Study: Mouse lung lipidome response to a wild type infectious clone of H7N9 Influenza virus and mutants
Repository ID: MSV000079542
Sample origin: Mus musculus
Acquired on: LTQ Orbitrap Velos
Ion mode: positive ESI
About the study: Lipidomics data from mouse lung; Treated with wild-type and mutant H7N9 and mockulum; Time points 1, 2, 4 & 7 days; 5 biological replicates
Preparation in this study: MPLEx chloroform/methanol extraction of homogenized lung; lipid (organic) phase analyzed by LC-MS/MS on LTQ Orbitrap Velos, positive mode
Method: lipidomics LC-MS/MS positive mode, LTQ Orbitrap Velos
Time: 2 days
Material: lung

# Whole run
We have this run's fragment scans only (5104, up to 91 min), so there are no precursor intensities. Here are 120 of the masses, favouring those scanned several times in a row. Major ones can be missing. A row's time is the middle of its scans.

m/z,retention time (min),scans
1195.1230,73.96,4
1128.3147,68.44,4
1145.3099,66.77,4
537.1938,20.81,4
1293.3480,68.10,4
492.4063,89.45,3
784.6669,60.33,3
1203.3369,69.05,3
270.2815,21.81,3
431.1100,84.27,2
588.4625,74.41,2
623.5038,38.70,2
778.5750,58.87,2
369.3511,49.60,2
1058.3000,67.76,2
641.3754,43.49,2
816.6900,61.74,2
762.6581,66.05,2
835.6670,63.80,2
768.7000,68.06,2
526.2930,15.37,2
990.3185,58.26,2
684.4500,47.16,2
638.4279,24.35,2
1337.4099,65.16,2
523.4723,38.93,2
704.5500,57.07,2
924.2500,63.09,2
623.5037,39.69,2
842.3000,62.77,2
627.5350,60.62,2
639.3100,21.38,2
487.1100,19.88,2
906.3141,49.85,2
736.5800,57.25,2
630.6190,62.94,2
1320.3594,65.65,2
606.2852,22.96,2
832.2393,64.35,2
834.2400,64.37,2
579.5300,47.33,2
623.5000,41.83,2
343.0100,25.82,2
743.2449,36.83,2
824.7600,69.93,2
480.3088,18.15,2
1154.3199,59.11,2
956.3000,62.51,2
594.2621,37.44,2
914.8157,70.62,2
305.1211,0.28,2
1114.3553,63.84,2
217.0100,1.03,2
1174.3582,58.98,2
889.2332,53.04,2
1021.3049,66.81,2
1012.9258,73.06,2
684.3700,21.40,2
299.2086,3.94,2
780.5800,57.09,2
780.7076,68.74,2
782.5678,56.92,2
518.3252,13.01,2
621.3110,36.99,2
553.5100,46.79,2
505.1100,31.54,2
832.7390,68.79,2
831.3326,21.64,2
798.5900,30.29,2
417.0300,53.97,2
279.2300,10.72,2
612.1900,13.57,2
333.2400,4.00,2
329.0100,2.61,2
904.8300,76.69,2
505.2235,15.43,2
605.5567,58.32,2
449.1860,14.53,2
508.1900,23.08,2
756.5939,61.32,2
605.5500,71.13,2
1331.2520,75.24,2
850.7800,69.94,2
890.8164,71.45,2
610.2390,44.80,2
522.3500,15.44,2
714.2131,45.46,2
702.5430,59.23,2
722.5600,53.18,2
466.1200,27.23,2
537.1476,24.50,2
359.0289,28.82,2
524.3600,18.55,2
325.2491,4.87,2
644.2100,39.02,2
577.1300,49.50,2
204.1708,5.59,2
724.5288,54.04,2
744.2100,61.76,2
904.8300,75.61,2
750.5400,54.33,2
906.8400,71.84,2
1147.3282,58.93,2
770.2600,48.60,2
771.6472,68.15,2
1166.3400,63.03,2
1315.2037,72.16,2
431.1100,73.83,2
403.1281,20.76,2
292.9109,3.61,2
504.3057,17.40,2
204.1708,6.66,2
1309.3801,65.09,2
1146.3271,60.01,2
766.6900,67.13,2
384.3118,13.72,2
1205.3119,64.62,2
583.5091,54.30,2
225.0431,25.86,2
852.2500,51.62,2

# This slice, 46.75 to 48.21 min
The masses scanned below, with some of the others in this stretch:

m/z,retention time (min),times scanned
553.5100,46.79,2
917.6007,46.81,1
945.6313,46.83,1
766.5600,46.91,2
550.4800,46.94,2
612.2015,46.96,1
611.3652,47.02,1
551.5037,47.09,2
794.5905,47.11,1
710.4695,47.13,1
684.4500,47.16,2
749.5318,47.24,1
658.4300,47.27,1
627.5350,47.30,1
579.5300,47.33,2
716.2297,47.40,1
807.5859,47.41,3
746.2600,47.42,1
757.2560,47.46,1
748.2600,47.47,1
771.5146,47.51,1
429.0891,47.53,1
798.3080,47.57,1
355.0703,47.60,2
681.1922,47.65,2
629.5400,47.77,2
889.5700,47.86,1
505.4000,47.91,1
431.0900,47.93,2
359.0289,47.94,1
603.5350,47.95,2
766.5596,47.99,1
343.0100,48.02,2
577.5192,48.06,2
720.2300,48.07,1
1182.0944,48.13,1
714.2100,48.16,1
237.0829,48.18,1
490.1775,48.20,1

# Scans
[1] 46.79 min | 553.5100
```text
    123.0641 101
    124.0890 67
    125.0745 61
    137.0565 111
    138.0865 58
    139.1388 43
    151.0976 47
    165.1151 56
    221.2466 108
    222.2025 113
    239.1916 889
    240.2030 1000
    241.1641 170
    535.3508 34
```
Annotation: Best ion formula, uncertain: C35H67O4+. What was isolated is the M+2 isotope of that ion.

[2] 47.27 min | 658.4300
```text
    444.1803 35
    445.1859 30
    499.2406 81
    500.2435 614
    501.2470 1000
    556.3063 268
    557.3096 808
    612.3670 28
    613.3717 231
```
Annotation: Neutral losses: C2H7N to 613.3717. Ranked ion formulas (unconfirmed): C38H60NO8+, score 0.18.

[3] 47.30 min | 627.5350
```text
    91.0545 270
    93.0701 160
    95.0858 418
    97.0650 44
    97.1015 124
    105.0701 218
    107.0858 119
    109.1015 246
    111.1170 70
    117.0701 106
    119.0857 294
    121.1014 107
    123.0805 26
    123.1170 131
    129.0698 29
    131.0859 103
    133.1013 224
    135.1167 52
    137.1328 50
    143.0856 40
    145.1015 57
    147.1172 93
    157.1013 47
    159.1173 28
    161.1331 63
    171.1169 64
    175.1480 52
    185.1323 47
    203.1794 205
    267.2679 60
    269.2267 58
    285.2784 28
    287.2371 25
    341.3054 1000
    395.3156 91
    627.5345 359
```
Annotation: Best ion formula, uncertain: C41H71O4+.
Peaks:
m/z 627.5345 C41H71O4+ precursor
m/z 395.3156 C24H43O4+
m/z 341.3054 C21H41O3+
m/z 269.2267 C20H29+
m/z 267.2679 C18H35O+
m/z 203.1794 C15H23+
m/z 185.1323 C14H17+
m/z 175.1480 C13H19+
m/z 171.1169 C13H15+
m/z 161.1331 C12H17+
m/z 157.1013 C12H13+
m/z 147.1172 C11H15+
m/z 145.1015 C11H13+
m/z 143.0856 C11H11+
m/z 137.1328 C10H17+
m/z 135.1167 C10H15+
m/z 133.1013 C10H13+
m/z 131.0859 C10H11+
m/z 123.1170 C9H15+
m/z 121.1014 C9H13+
m/z 119.0857 C9H11+
m/z 117.0701 C9H9+
m/z 111.1170 C8H15+
m/z 109.1015 C8H13+
m/z 107.0858 C8H11+
m/z 105.0701 C8H9+
m/z 97.1015 C7H13+
m/z 97.0650 C6H9O+
m/z 95.0858 C7H11+
m/z 93.0701 C7H9+
m/z 91.0545 C7H7+

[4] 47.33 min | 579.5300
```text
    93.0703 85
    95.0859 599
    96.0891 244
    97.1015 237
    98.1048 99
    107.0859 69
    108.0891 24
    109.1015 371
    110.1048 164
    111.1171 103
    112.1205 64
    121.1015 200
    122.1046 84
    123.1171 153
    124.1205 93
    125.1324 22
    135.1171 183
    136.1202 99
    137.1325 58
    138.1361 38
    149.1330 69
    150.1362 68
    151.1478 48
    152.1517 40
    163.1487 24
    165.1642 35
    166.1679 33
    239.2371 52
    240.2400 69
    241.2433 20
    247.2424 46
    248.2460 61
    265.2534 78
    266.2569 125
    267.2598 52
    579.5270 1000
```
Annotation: Small ions: 165.1642 C12H21+, 151.1478 C11H19+, 149.1330 C11H17+, 137.1325 C10H17+, 135.1171 C10H15+, 123.1171 C9H15+, 121.1015 C9H13+, 111.1171 C8H15+, 109.1015 C8H13+, 107.0859 C8H11+, 97.1015 C7H13+, 95.0859 C7H11+, 93.0703 C7H9+.

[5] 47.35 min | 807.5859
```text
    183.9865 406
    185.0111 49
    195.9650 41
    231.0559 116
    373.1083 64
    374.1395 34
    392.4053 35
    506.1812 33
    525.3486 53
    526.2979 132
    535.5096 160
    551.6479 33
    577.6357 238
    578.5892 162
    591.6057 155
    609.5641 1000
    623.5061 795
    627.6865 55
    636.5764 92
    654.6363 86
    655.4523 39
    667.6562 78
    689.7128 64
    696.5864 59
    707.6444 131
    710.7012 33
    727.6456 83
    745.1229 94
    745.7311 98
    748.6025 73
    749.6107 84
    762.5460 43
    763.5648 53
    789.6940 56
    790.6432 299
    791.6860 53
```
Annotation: Probably PC 34:2;O2, C42H80NO10P, as [M+NH4]+. This scan alone may not settle the call.
Peaks:
m/z 623.5061 C41H67O4+
m/z 578.5892 C38H76NO2+
m/z 535.5096 C35H67O3+
m/z 195.9650 C3H3NO7P+
m/z 185.0111 C6H6N2O3P+

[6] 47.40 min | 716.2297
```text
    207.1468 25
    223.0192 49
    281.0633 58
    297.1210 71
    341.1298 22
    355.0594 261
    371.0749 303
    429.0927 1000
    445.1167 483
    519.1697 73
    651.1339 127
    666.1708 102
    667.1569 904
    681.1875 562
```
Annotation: Likely siloxane background ion. This scan alone may not settle the call.

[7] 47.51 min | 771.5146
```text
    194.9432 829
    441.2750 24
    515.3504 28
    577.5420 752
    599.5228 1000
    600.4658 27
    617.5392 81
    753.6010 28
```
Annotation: Best ion formula, uncertain: C40H77NaO10P+. This ion alone may not settle the call.

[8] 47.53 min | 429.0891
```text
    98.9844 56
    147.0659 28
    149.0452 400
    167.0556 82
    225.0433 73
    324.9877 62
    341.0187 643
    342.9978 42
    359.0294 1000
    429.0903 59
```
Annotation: Likely siloxane background ion.

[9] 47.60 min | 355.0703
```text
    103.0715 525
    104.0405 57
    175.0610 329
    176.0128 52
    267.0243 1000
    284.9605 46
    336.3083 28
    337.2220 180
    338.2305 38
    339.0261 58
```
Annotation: Likely siloxane background ion. This scan alone may not settle the call.

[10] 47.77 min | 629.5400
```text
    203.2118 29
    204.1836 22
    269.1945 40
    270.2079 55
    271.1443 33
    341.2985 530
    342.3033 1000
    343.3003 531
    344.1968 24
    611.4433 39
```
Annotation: Best ion formula, uncertain: C41H71O4+. What was isolated is the M+2 isotope of that ion.

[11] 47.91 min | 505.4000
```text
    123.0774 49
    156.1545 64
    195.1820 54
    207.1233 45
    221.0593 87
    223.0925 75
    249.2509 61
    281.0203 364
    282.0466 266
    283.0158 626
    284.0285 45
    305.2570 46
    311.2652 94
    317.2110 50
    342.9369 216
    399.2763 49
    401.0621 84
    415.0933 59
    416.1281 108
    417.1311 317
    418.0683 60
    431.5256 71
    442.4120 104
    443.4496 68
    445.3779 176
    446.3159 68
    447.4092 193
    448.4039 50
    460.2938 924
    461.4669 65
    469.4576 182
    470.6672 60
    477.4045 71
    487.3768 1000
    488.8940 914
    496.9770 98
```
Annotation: Best ion formula, uncertain: C30H53N2O4+. This scan alone may not settle the call. Much of the strong signal is not assigned to this ion.

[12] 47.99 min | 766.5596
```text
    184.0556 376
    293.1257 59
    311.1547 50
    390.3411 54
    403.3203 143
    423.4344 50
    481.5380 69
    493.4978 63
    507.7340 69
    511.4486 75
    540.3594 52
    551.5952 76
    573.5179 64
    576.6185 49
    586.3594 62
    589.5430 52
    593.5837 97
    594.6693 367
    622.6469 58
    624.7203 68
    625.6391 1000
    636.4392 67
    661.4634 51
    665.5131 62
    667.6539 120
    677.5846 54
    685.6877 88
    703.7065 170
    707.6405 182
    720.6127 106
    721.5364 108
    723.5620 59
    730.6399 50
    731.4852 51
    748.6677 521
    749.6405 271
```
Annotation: Best ion formula, uncertain: C40H81NO10P+. Much of the strong signal is not assigned to this ion.

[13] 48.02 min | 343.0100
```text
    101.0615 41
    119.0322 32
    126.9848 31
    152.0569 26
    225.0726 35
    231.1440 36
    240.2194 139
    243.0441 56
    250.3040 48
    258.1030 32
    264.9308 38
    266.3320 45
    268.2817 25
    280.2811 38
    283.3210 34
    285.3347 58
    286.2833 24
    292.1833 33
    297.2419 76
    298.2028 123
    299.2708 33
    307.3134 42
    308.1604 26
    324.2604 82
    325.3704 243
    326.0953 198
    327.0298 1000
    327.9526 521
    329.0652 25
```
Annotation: Likely inorganic or metal-containing ion. This scan alone may not settle the call.

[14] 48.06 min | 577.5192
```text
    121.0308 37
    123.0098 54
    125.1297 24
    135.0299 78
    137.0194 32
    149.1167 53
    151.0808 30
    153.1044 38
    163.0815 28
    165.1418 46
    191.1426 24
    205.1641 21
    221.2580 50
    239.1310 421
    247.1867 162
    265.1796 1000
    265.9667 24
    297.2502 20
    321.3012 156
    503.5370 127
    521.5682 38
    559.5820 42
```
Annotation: Likely formula C37H70O5 ([M+H-H2O]+, ion C37H69O4+). Class: Glycerolipids. This scan alone may not settle the call.
Peaks:
m/z 265.1796 C16H25O3+
m/z 149.1167 C7H17O3+

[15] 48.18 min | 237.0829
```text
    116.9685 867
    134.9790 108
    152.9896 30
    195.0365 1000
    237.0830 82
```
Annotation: Likely inorganic or metal-containing ion.

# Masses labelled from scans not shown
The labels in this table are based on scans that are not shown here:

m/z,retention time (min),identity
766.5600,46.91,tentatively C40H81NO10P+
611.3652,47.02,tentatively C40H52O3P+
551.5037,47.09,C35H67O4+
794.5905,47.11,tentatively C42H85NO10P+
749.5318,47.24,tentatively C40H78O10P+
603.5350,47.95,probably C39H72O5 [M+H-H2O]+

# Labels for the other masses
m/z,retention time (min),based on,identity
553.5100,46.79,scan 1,perhaps an isotope peak of C35H67O4+
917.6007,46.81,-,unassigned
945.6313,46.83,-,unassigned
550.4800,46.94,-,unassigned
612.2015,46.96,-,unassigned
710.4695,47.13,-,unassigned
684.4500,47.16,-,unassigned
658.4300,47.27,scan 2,unassigned
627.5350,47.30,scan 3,tentatively C41H71O4+
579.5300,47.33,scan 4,unassigned
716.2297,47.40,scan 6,probably a siloxane background ion
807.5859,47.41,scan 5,"likely PC 34:2;O2, C42H80NO10P [M+NH4]+"
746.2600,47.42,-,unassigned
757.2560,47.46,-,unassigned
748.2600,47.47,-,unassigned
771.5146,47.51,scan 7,tentatively C40H77NaO10P+
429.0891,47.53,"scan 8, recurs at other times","probably a siloxane background ion (perhaps background, or a peak's tail)"
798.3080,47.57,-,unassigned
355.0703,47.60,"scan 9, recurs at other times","probably a siloxane background ion (perhaps background, or a peak's tail)"
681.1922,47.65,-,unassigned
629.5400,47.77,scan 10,perhaps an isotope peak of C41H71O4+
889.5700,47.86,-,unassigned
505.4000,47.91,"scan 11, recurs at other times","tentatively C30H53N2O4+ (the spectrum may be mixed) (perhaps background, or a peak's tail)"
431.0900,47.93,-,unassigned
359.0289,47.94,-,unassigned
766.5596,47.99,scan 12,tentatively C40H81NO10P+ (the spectrum may be mixed)
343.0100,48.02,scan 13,probably an inorganic or metal-containing ion
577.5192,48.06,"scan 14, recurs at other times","probably C37H70O5 [M+H-H2O]+ (perhaps background, or a peak's tail)"
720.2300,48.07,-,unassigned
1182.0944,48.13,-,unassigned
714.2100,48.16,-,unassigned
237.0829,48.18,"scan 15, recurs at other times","probably an inorganic or metal-containing ion (perhaps background, or a peak's tail)"
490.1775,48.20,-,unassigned